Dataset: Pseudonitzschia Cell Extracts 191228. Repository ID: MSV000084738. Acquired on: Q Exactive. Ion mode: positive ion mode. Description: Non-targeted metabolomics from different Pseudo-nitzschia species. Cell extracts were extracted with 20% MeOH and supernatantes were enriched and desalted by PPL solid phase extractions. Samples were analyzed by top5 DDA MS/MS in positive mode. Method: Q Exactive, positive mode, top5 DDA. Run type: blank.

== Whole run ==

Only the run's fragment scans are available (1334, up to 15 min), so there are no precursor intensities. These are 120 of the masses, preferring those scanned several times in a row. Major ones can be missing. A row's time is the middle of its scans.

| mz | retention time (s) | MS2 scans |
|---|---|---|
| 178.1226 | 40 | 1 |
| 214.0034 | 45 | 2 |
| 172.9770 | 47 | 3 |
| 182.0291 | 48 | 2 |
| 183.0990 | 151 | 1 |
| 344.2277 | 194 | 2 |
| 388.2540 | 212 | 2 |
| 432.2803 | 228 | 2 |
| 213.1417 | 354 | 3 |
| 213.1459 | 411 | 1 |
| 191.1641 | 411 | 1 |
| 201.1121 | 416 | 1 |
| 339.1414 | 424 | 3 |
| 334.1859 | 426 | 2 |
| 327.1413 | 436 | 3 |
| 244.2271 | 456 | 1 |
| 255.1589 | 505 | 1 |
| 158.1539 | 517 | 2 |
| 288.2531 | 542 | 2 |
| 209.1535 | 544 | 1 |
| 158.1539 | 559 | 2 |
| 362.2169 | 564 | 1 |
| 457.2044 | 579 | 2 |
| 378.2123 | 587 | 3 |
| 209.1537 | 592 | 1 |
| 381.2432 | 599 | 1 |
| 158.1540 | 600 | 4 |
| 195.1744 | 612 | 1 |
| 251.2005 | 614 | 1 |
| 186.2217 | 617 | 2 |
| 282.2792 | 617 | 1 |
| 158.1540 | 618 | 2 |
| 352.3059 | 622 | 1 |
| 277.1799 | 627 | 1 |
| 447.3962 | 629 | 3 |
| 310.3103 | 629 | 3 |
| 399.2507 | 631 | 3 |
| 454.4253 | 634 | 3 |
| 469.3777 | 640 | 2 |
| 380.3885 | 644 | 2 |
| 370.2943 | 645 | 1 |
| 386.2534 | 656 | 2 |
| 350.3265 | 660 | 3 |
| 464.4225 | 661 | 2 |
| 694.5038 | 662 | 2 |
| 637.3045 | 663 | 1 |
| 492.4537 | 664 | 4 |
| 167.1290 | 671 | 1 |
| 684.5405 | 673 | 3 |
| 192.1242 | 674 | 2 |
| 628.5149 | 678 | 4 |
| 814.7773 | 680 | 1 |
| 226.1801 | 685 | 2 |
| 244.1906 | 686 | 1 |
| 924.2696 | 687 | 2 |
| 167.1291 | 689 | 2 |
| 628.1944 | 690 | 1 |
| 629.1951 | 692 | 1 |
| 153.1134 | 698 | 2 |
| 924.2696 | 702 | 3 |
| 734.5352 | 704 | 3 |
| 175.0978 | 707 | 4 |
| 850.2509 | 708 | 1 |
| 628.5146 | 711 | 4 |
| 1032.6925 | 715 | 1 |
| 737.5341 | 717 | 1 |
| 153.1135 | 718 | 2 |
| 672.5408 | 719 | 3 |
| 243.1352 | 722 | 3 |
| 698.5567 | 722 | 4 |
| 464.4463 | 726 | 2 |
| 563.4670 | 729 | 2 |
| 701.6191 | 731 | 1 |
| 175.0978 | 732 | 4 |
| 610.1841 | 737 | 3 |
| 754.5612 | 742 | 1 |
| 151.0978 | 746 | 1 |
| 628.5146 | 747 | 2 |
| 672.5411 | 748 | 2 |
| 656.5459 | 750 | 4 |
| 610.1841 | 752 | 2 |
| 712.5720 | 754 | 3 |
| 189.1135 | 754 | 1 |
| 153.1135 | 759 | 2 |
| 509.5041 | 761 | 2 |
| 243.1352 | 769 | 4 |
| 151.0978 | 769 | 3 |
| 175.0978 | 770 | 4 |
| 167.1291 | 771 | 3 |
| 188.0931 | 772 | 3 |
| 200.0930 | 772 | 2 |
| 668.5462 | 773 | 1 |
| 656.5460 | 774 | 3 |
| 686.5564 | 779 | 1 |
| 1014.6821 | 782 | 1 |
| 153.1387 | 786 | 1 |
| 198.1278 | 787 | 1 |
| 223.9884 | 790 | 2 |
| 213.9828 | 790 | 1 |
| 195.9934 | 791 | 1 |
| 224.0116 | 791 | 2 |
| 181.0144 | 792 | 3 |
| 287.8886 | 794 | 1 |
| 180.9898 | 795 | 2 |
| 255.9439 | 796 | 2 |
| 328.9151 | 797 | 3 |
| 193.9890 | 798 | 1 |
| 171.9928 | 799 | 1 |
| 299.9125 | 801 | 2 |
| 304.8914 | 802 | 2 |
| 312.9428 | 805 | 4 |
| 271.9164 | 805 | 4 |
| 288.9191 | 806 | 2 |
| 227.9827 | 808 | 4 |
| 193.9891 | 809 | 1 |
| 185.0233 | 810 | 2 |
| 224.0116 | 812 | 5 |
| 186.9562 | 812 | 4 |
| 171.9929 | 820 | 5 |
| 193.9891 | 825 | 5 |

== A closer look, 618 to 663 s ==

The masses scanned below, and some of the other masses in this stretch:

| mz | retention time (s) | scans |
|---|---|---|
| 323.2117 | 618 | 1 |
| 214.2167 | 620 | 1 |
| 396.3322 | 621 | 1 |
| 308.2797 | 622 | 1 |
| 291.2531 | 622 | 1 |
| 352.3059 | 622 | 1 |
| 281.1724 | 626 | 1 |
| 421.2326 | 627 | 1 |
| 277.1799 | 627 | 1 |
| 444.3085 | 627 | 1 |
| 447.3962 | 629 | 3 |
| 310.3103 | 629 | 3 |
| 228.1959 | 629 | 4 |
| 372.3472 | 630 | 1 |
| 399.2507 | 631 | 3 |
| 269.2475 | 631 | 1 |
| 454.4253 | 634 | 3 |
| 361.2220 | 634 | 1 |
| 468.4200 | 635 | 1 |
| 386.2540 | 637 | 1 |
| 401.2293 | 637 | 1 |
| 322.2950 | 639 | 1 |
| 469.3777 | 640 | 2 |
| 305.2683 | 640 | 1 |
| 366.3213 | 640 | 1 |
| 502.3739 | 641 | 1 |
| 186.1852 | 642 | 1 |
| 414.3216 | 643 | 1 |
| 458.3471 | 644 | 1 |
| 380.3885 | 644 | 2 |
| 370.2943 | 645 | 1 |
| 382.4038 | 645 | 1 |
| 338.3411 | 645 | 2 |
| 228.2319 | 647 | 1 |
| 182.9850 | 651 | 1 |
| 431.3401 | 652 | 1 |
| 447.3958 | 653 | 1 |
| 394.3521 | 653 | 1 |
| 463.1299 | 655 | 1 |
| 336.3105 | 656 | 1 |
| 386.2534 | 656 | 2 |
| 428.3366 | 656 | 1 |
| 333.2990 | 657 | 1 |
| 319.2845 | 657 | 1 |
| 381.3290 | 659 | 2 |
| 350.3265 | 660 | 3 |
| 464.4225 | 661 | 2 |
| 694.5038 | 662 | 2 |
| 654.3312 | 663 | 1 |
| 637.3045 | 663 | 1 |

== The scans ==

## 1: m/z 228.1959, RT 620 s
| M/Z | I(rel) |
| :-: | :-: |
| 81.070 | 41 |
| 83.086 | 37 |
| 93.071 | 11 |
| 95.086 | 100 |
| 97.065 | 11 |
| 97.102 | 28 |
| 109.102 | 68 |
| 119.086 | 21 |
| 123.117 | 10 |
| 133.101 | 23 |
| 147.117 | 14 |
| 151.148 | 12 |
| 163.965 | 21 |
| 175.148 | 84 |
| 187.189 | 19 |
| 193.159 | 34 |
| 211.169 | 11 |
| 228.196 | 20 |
Composition C13H26NO2+; not identified further.
Peak assignments:
228.196 C13H26NO2+ precursor
211.169 C13H23O2+ loss of NH3
193.159 C13H21O+ loss of H2O + NH3
175.148 C13H19+ loss of 2 H2O + NH3
151.148 C11H19+ loss of C2H7NO2
147.117 C11H15+
133.101 C10H13+
123.117 C9H15+
119.086 C9H11+
109.102 C8H13+
97.102 C7H13+
97.065 C6H9O+
95.086 C7H11+
93.071 C7H9+
83.086 C6H11+
81.070 C6H9+

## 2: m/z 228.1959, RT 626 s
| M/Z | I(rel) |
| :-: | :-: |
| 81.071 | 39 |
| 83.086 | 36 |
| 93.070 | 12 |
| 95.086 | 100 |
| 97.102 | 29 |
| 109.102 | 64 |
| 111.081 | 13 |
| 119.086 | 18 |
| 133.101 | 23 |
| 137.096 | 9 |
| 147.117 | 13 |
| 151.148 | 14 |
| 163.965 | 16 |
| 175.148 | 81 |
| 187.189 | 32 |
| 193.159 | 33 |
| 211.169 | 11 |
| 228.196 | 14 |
Composition C13H26NO2+; not identified further. Likely class: Fatty Acyls.
Peak assignments:
228.196 C13H26NO2+ precursor
211.169 C13H23O2+ loss of NH3
193.159 C13H21O+ loss of H2O + NH3
175.148 C13H19+ loss of 2 H2O + NH3
151.148 C11H19+ loss of C2H7NO2
147.117 C11H15+
133.101 C10H13+
119.086 C9H11+
111.081 C7H11O+
109.102 C8H13+
97.102 C7H13+
95.086 C7H11+
93.070 C7H9+
83.086 C6H11+
81.071 C6H9+

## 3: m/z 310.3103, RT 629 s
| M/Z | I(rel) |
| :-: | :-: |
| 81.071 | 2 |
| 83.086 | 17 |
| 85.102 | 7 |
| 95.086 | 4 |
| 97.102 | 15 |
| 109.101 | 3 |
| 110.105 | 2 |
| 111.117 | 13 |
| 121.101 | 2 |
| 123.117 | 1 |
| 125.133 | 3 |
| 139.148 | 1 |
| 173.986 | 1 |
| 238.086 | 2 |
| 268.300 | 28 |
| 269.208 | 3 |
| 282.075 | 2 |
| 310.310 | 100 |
Composition C20H40NO+; not identified further.
Possible structures for C20H41NO2 [M+H-H2O]+ (probability):
CCCCCCCCCCCCCCCCCC(O)CC(N)=O (in silico): 6%
not listed: 94%
Peak assignments:
310.310 C20H40NO+ precursor
139.148 C10H19+
125.133 C9H17+
123.117 C9H15+
121.101 C9H13+
111.117 C8H15+
109.101 C8H13+
97.102 C7H13+
95.086 C7H11+
85.102 C6H13+
83.086 C6H11+
81.071 C6H9+

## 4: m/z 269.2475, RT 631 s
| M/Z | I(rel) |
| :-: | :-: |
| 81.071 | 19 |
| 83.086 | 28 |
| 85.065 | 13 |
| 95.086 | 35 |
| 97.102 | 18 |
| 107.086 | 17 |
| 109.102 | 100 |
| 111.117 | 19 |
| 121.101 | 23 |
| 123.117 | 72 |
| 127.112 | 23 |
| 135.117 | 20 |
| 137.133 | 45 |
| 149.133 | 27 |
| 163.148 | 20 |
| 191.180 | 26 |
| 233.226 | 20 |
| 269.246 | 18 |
Ion C17H33O2+, likely [M+H]+ of C17H32O2; structure open.
Peak assignments:
269.246 C17H33O2+ precursor
233.226 C17H29+ loss of 2 H2O
191.180 C14H23+
137.133 C10H17+
135.117 C10H15+
127.112 C8H15O+
123.117 C9H15+
121.101 C9H13+
111.117 C8H15+
109.102 C8H13+
107.086 C8H11+
97.102 C7H13+
95.086 C7H11+
85.065 C5H9O+
83.086 C6H11+
81.071 C6H9+

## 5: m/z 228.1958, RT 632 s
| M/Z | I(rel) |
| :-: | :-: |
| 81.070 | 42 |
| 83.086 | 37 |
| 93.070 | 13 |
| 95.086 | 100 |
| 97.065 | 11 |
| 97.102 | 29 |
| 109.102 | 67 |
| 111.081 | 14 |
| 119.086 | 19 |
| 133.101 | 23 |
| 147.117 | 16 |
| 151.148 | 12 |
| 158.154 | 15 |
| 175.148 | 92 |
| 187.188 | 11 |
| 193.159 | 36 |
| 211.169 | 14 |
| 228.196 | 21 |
Composition C13H26NO2+; not identified further. Likely class: Fatty Acyls.
Peak assignments:
228.196 C13H26NO2+ precursor
211.169 C13H23O2+ loss of NH3
193.159 C13H21O+ loss of H2O + NH3
175.148 C13H19+ loss of 2 H2O + NH3
158.154 C9H20NO+ loss of C4H6O
151.148 C11H19+ loss of C2H7NO2
147.117 C11H15+
133.101 C10H13+
119.086 C9H11+
111.081 C7H11O+
109.102 C8H13+
97.102 C7H13+
97.065 C6H9O+
95.086 C7H11+
93.070 C7H9+
83.086 C6H11+
81.070 C6H9+

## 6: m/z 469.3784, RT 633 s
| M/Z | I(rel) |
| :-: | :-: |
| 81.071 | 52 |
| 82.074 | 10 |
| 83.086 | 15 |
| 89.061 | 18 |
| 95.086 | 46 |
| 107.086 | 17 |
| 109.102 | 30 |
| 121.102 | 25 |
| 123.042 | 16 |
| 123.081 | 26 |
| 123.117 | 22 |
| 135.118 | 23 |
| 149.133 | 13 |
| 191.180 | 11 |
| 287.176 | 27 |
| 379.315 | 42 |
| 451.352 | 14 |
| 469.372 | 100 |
Fragments with one fitting formula: 149.133 C11H17+, 135.118 C10H15+, 123.117 C9H15+, 123.081 C8H11O+, 121.102 C9H13+, 109.102 C8H13+, 95.086 C7H11+, 81.071 C6H9+. No formula scored well. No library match.

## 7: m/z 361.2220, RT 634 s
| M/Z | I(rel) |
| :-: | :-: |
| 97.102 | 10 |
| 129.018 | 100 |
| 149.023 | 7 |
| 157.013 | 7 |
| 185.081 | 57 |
[M+H]+ of C18H32O7, probably Tributyl citrate, CCCCOC(=O)CC(O)(CC(=O)OCCCC)C(=O)OCCCC.
Possible structures for C18H32O7 [M+H]+ (probability):
Tributyl citrate, CCCCOC(=O)CC(O)(CC(=O)OCCCC)C(=O)OCCCC: 80%
tris(2-methylpropyl) 2-hydroxypropane-1,2,3-tricarboxylate, CC(C)COC(=O)CC(O)(CC(=O)OCC(C)C)C(=O)OCC(C)C: 5%
not listed: 15%
Peak assignments:
185.081 C9H13O4+
157.013 C6H5O5+
149.023 C8H5O3+
129.018 C5H5O4+
97.102 C7H13+

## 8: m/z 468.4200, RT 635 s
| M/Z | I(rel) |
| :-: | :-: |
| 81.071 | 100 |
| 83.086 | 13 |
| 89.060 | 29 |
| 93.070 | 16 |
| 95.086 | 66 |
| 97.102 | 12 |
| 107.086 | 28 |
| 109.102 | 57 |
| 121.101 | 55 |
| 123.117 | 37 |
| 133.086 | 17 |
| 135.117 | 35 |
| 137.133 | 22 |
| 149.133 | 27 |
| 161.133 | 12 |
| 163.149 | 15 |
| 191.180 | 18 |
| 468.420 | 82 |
Tentative composition C32H54NO+.
Possible structures for C32H53NO [M+H]+ (probability):
C=C(C)C1CCC2(C)CCC3(C)C(CCC4C5(C)CCC(NC(C)=O)C(C)(C)C5CCC43C)C12 (in silico): 7%
CC(=O)N(CC=C(C)CCC=C(C)CCC=C(C)C)CC=C(C)CCC=C(C)CCC=C(C)C: 4%
not listed: 89%
Peak assignments:
468.420 C32H54NO+ precursor
191.180 C14H23+
163.149 C12H19+
161.133 C12H17+
149.133 C11H17+
137.133 C10H17+
135.117 C10H15+
123.117 C9H15+
121.101 C9H13+
109.102 C8H13+
107.086 C8H11+
97.102 C7H13+
95.086 C7H11+
93.070 C7H9+
83.086 C6H11+
81.071 C6H9+

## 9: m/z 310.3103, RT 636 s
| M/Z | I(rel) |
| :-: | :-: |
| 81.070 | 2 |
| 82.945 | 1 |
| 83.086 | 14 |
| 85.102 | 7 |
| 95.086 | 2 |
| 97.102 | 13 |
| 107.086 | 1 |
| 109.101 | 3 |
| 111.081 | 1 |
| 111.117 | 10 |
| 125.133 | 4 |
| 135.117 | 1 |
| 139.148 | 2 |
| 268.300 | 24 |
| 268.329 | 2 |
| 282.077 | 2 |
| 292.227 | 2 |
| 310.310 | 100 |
Composition C20H40NO+; not identified further.
Peak assignments:
310.310 C20H40NO+ precursor
268.300 C18H38N+ loss of C2H2O
139.148 C10H19+
135.117 C10H15+
125.133 C9H17+
111.117 C8H15+
111.081 C7H11O+
109.101 C8H13+
107.086 C8H11+
97.102 C7H13+
95.086 C7H11+
85.102 C6H13+
83.086 C6H11+
81.070 C6H9+

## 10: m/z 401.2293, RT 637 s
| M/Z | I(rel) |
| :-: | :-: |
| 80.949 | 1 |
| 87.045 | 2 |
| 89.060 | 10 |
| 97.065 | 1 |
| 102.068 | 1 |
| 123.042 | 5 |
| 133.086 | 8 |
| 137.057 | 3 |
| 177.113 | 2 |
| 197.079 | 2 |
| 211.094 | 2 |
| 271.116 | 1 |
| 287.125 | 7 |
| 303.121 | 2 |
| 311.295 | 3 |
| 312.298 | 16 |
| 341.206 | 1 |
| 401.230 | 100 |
Fragments with one fitting formula: 133.086 C6H13O3+, 97.065 C6H9O+, 89.060 C4H9O2+, 87.045 C4H7O2+. Often a marker: 133.086 (polyethylene glycol unit), 89.060 (polyethylene glycol unit); isomers are possible. No formula scored well. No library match.

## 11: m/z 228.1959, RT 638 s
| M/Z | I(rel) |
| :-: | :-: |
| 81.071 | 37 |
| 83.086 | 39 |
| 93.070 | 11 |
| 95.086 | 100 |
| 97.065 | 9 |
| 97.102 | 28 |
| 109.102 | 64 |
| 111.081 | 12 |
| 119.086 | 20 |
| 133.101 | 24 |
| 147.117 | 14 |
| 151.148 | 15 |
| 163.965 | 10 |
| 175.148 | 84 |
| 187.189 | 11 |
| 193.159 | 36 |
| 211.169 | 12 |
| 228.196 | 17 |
Composition C13H26NO2+; not identified further. Likely class: Fatty Acyls.
Peak assignments:
228.196 C13H26NO2+ precursor
211.169 C13H23O2+ loss of NH3
193.159 C13H21O+ loss of H2O + NH3
175.148 C13H19+ loss of 2 H2O + NH3
151.148 C11H19+ loss of C2H7NO2
147.117 C11H15+
133.101 C10H13+
119.086 C9H11+
111.081 C7H11O+
109.102 C8H13+
97.102 C7H13+
97.065 C6H9O+
95.086 C7H11+
93.070 C7H9+
83.086 C6H11+
81.071 C6H9+

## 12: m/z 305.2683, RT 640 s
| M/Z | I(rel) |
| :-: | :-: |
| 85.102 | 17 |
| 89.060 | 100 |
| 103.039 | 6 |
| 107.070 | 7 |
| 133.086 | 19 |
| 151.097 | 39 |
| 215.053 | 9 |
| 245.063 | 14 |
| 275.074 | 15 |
[M+H]+ of C17H36O4; a weak lead is 2-[2-(2-undecoxyethoxy)ethoxy]ethanol, CCCCCCCCCCCOCCOCCOCCO or something close to it. Likely class: Organooxygen compounds.
Peak assignments:
151.097 C6H15O4+
107.070 C4H11O3+
103.039 C4H7O3+
85.102 C6H13+

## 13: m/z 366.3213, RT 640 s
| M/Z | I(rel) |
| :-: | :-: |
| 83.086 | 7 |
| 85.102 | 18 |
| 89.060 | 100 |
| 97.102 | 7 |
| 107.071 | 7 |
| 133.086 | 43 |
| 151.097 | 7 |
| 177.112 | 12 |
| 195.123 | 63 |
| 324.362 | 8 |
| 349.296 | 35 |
Ion C19H44NO5+, likely [M+NH4]+ of C19H40O5; structure open.
Possible structures for C19H40O5 [M+NH4]+ (probability):
2-[2-[2-(2-undecoxyethoxy)ethoxy]ethoxy]ethanol, CCCCCCCCCCCOCCOCCOCCOCCO: 49%
not listed: 51%
Peak assignments:
349.296 C19H41O5+ loss of NH3
195.123 C8H19O5+
151.097 C6H15O4+
107.071 C4H11O3+
97.102 C7H13+
85.102 C6H13+
83.086 C6H11+

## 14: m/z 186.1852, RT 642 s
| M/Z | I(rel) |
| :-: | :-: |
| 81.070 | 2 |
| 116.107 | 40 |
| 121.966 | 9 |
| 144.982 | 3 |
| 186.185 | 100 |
Ion C11H24NO+, likely [M+H]+ of C11H23NO; structure open.
Possible structures for C11H23NO [M+H]+ (probability):
4-methyl-N-(2-methylbutyl)pentanamide, CCC(C)CNC(=O)CCC(C)C: 18%
CCC(C)CNC(=O)C(C)C(C)C (in silico): 7%
N-[(2S)-2-methylbutyl]hexanamide, CCCCCC(=O)NCC(C)CC: 3%
not listed: 72%
Peak assignments:
186.185 C11H24NO+ precursor
116.107 C6H14NO+ loss of C5H10
81.070 C6H9+

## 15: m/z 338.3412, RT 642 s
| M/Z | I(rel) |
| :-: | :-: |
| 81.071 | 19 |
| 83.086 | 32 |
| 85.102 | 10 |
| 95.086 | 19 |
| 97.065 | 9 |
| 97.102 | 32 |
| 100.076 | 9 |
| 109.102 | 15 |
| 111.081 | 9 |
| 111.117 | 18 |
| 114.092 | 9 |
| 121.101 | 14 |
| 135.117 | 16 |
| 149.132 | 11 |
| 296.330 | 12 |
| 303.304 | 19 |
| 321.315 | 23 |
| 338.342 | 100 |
Ion C22H44NO+, likely [M+H]+ of C22H43NO; structure open. Likely class: Fatty Acyls.
Peak assignments:
338.342 C22H44NO+ precursor
149.132 C11H17+
135.117 C10H15+
121.101 C9H13+
114.092 C6H12NO+
111.117 C8H15+
111.081 C7H11O+
109.102 C8H13+
100.076 C5H10NO+
97.102 C7H13+
97.065 C6H9O+
95.086 C7H11+
85.102 C6H13+
83.086 C6H11+
81.071 C6H9+

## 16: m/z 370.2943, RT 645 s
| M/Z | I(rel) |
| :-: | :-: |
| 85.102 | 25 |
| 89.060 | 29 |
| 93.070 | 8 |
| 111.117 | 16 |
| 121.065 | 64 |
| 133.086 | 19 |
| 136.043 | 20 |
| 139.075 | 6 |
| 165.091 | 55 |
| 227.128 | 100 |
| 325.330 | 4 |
Ion C21H40NO4+, likely [M+NH4]+ of C21H36O4; structure open. Likely class: Phenol ethers.
Possible structures for C21H36O4 [M+NH4]+ (probability):
CCCCCCC(C)(C)c1ccc(OCCOCCOCCO)cc1: 29%
not listed: 71%
Peak assignments:
227.128 C12H19O4+
165.091 C10H13O2+
139.075 C8H11O2+
121.065 C8H9O+
111.117 C8H15+
93.070 C7H9+
85.102 C6H13+

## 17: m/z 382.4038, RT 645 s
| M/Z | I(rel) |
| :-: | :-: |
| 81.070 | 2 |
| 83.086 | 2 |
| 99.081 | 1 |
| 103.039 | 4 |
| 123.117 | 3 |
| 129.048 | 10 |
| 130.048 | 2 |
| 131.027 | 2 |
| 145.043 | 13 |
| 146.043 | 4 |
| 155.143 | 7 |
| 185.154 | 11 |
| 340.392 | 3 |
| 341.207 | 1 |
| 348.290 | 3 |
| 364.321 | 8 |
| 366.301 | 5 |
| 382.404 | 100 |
Fragments with one fitting formula: 123.117 C9H15+, 103.039 C4H7O3+, 99.081 C6H11O+, 83.086 C6H11+, 81.070 C6H9+. No formula scored well. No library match.

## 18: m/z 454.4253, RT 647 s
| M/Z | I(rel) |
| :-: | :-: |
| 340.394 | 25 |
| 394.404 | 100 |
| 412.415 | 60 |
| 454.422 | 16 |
Ion C28H56NO3+, likely [M+H]+ of C28H55NO3; structure open.
Peak assignments:
454.422 C28H56NO3+ precursor
394.404 C26H52NO+ loss of C2H4O2

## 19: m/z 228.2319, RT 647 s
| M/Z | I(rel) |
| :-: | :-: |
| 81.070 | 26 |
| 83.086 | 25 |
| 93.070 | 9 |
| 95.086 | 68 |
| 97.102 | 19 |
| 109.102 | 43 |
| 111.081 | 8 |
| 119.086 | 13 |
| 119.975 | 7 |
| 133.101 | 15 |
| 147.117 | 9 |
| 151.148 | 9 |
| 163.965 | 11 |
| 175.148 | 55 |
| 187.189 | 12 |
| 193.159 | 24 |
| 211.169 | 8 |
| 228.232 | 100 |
Composition C14H30NO+; not identified further.
Peak assignments:
228.232 C14H30NO+ precursor
151.148 C11H19+
111.081 C7H11O+
109.102 C8H13+
97.102 C7H13+
95.086 C7H11+
93.070 C7H9+
83.086 C6H11+
81.070 C6H9+

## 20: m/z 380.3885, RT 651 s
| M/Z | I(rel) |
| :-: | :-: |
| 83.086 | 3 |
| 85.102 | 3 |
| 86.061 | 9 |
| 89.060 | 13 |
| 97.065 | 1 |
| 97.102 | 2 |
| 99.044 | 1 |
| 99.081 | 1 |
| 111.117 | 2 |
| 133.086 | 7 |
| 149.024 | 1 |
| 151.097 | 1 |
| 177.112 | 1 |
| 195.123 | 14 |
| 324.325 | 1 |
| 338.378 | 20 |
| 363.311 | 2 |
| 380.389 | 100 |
Ion C25H50NO+, likely [M+H]+ of C25H49NO; structure open.

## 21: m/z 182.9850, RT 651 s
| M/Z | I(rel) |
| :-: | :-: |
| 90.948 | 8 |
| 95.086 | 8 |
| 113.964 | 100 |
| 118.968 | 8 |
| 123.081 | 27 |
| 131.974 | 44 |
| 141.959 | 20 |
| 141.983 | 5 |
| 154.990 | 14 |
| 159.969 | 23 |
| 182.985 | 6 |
Likely inorganic or metal-containing ion.

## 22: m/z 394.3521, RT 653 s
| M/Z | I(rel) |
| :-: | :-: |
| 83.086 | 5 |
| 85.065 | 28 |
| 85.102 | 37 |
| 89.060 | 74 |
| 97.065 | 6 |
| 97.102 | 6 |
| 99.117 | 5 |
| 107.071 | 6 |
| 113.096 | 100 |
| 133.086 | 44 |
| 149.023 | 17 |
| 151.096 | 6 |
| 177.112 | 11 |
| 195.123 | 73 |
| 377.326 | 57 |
Ion C21H48NO5+, likely [M+NH4]+ of C21H44O5; structure open. Likely class: Organooxygen compounds.
Possible structures for C21H44O5 [M+NH4]+ (probability):
2-[2-[2-(2-tridecoxyethoxy)ethoxy]ethoxy]ethanol, CCCCCCCCCCCCCOCCOCCOCCOCCO: 39%
2-[2-[2-[2-(11-methyldodecoxy)ethoxy]ethoxy]ethoxy]ethanol, CC(C)CCCCCCCCCCOCCOCCOCCOCCO: 11%
CCCCCCCCCC(C)CCOCCOCCOCCOCCO (in silico): 3%
not listed: 47%
Peak assignments:
377.326 C21H45O5+ loss of NH3
195.123 C8H19O5+
151.096 C6H15O4+
113.096 C7H13O+
107.071 C4H11O3+
99.117 C7H15+
97.102 C7H13+
97.065 C6H9O+
85.102 C6H13+
85.065 C5H9O+
83.086 C6H11+

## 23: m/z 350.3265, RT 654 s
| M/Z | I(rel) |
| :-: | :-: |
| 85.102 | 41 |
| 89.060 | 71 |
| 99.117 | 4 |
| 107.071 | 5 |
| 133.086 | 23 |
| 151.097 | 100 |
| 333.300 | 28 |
[M+NH4]+ of C19H40O4; a weak lead is 2-[2-(2-tridecoxyethoxy)ethoxy]ethanol, CCCCCCCCCCCCCOCCOCCOCCO or something close to it. Likely class: Organooxygen compounds.
Peak assignments:
333.300 C19H41O4+ loss of NH3
151.097 C6H15O4+
107.071 C4H11O3+
99.117 C7H15+
85.102 C6H13+

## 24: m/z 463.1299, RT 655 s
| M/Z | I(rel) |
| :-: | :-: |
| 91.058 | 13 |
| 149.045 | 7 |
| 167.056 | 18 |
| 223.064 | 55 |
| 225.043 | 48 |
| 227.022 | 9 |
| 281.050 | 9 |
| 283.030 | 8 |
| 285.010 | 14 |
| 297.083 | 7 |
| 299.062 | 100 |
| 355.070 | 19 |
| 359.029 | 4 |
Likely siloxane background ion.

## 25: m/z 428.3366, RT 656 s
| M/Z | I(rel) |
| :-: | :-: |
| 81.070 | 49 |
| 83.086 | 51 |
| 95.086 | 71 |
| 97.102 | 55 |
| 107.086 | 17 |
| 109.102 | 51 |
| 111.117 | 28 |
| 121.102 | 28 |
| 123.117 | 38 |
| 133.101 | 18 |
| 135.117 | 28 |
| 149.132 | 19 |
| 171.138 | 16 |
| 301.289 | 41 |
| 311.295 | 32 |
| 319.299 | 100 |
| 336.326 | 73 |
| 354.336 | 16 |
Composition C24H46NO5+; not identified further.
Peak assignments:
311.295 C20H39O2+
171.138 C10H19O2+
149.132 C11H17+
135.117 C10H15+
133.101 C10H13+
123.117 C9H15+
121.102 C9H13+
111.117 C8H15+
109.102 C8H13+
107.086 C8H11+
97.102 C7H13+
95.086 C7H11+
83.086 C6H11+
81.070 C6H9+

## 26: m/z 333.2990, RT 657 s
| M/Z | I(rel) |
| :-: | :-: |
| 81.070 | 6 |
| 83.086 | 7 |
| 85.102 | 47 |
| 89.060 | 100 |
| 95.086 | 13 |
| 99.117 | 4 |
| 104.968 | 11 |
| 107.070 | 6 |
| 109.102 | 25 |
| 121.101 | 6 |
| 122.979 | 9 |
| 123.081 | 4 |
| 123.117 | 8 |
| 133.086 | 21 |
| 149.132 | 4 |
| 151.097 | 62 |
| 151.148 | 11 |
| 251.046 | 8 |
Appears at about the same time as scan 23, and the two masses fit one molecule, C19H40O4, as [M+NH4]+ there and [M+H]+ here. That would make the ion C19H41O4+.
Peak assignments:
151.148 C11H19+
151.097 C6H15O4+
149.132 C11H17+
123.117 C9H15+
123.081 C8H11O+
121.101 C9H13+
109.102 C8H13+
107.070 C4H11O3+
99.117 C7H15+
95.086 C7H11+
85.102 C6H13+
83.086 C6H11+
81.070 C6H9+

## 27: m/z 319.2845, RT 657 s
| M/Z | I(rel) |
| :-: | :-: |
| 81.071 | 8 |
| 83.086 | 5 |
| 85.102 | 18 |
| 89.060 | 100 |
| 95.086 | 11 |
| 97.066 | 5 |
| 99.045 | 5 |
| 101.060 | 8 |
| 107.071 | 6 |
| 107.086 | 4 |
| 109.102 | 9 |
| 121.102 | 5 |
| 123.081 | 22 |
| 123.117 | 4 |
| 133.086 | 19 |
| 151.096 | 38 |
[M+H]+ of C18H38O4; probably Triethylene Glycol Monododecyl Ether, CCCCCCCCCCCCOCCOCCOCCO or a near isomer. Likely class: Organooxygen compounds.
Peak assignments:
151.096 C6H15O4+
123.117 C9H15+
123.081 C8H11O+
121.102 C9H13+
109.102 C8H13+
107.086 C8H11+
107.071 C4H11O3+
101.060 C5H9O2+
99.045 C5H7O2+
97.066 C6H9O+
95.086 C7H11+
85.102 C6H13+
83.086 C6H11+
81.071 C6H9+

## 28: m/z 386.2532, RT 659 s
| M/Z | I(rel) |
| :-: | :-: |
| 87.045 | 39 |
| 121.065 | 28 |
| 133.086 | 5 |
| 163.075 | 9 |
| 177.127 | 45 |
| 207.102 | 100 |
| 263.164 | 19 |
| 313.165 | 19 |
Tentatively Cc1cc(CCC(=O)OCCOCCOCCO)cc(C(C)(C)C)c1O (C20H32O6, [M+NH4]+). Likely class: Benzene and substituted derivatives.
Possible structures for C20H32O6 [M+NH4]+ (probability):
Cc1cc(CCC(=O)OCCOCCOCCO)cc(C(C)(C)C)c1O: 59%
not listed: 41%
Peak assignments:
313.165 C16H25O6+ loss of C4H11N
207.102 C12H15O3+
177.127 C12H17O+
163.075 C10H11O2+
133.086 C6H13O3+
121.065 C8H9O+
87.045 C4H7O2+

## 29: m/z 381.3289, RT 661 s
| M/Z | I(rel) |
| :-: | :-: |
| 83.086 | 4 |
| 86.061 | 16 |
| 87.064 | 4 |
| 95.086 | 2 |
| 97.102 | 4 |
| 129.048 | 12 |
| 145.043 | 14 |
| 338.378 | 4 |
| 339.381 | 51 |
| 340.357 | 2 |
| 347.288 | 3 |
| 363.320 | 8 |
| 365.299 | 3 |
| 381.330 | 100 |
Mass differences fit H2O to 363.320. Fragments with one fitting formula: 97.102 C7H13+, 86.061 C4H8NO+, 83.086 C6H11+. No formula scored well. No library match.

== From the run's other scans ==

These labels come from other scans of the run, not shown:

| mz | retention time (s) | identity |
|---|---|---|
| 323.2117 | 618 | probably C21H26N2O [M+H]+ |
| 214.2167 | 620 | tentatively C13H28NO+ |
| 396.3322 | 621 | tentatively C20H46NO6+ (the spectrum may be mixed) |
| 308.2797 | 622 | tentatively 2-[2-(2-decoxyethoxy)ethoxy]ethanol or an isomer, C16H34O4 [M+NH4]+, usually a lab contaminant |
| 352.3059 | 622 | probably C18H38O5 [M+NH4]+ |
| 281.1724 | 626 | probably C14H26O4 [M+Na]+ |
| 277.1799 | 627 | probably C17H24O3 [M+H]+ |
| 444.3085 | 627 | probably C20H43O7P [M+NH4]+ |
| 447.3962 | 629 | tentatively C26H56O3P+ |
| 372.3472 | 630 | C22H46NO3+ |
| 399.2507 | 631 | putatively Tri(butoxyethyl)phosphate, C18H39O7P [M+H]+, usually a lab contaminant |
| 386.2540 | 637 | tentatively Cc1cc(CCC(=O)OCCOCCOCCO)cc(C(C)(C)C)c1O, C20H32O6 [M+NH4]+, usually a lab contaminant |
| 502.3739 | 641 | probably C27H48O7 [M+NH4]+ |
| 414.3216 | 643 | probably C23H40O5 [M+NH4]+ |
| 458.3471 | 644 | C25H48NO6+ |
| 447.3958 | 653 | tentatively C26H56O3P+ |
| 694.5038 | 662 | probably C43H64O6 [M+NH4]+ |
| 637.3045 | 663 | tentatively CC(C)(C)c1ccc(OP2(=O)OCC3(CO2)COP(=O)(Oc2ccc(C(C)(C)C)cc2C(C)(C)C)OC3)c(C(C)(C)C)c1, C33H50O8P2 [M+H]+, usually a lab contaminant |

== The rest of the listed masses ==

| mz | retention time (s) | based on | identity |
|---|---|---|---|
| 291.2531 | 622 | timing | probably [M+H]+ of the molecule that gives 308.2797 (tentatively 2-[2-(2-decoxyethoxy)ethoxy]ethanol or an isomer), usually a lab contaminant |
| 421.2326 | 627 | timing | probably [M+Na]+ of the molecule that gives 399.2507 (putatively Tri(butoxyethyl)phosphate), usually a lab contaminant |
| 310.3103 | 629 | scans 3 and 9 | C20H40NO+ |
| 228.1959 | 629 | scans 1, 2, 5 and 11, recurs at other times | C13H26NO2+ (perhaps background, or a peak's tail) |
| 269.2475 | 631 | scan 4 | probably C17H32O2 [M+H]+ |
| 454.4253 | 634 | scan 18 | probably C28H55NO3 [M+H]+ |
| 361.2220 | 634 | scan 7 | likely Tributyl citrate, C18H32O7 [M+H]+, usually a lab contaminant |
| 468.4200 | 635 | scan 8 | tentatively C32H54NO+ |
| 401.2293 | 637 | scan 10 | unlabelled |
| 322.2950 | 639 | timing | probably [M+NH4]+ of the molecule that gives 305.2683 (tentatively 2-[2-(2-undecoxyethoxy)ethoxy]ethanol or an isomer), usually a lab contaminant |
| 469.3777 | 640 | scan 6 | unlabelled |
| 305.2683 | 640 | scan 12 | tentatively 2-[2-(2-undecoxyethoxy)ethoxy]ethanol or an isomer, C17H36O4 [M+H]+, usually a lab contaminant |
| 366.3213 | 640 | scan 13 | probably C19H40O5 [M+NH4]+ |
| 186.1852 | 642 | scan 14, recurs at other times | probably C11H23NO [M+H]+ (perhaps background, or a peak's tail) |
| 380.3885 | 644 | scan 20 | probably C25H49NO [M+H]+ |
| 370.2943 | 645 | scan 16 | probably C21H36O4 [M+NH4]+ |
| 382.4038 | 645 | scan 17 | unlabelled |
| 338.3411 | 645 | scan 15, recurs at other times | probably C22H43NO [M+H]+ (perhaps background, or a peak's tail) |
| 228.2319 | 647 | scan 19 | C14H30NO+ |
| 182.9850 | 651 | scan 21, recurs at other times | probably an inorganic or metal-containing ion (perhaps background, or a peak's tail) |
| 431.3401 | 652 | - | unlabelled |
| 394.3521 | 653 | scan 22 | probably C21H44O5 [M+NH4]+ |
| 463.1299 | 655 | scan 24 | probably a siloxane background ion |
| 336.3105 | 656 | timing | probably [M+NH4]+ of the molecule that gives 319.2845 (likely Triethylene Glycol Monododecyl Ether or an isomer), usually a lab contaminant |
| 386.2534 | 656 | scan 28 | tentatively Cc1cc(CCC(=O)OCCOCCOCCO)cc(C(C)(C)C)c1O, C20H32O6 [M+NH4]+, usually a lab contaminant |
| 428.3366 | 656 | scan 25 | C24H46NO5+ |
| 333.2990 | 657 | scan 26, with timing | probably [M+H]+ of the molecule that gives 350.3265 (tentatively 2-[2-(2-tridecoxyethoxy)ethoxy]ethanol or an isomer), usually a lab contaminant |
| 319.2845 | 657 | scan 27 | likely Triethylene Glycol Monododecyl Ether or an isomer, C18H38O4 [M+H]+, usually a lab contaminant |
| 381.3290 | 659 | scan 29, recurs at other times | unlabelled (perhaps background, or a peak's tail) |
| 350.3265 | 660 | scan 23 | tentatively 2-[2-(2-tridecoxyethoxy)ethoxy]ethanol or an isomer, C19H40O4 [M+NH4]+, usually a lab contaminant |
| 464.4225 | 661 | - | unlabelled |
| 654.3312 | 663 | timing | probably [M+NH4]+ of the molecule that gives 637.3045 (C33H50O8P2), usually a lab contaminant |

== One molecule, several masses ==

- At 622 s, 2 masses probably come from one molecule, tentatively 2-[2-(2-decoxyethoxy)ethoxy]ethanol or an isomer (C16H34O4), usually a lab contaminant: 308.2797 [M+NH4]+ and 291.2531 [M+H]+.
- At 631 s, 2 masses probably come from one molecule, putatively Tri(butoxyethyl)phosphate (C18H39O7P), usually a lab contaminant: 399.2507 [M+H]+ and 421.2326 [M+Na]+.
- At 640 s, 2 masses probably come from one molecule, tentatively 2-[2-(2-undecoxyethoxy)ethoxy]ethanol or an isomer (C17H36O4), usually a lab contaminant: 305.2683 [M+H]+ and 322.2950 [M+NH4]+.
- At 657 s, 2 masses probably come from one molecule, likely Triethylene Glycol Monododecyl Ether or an isomer (C18H38O4), usually a lab contaminant: 319.2845 [M+H]+ and 336.3105 [M+NH4]+.
- At 660 s, 2 masses probably come from one molecule, tentatively 2-[2-(2-tridecoxyethoxy)ethoxy]ethanol or an isomer (C19H40O4), usually a lab contaminant: 350.3265 [M+NH4]+ and 333.2990 [M+H]+.
- At 663 s, 2 masses probably come from one molecule, tentatively CC(C)(C)c1ccc(OP2(=O)OCC3(CO2)COP(=O)(Oc2ccc(C(C)(C)C)cc2C(C)(C)C)OC3)c(C(C)(C)C)c1 (C33H50O8P2), usually a lab contaminant: 637.3045 [M+H]+ and 654.3312 [M+NH4]+.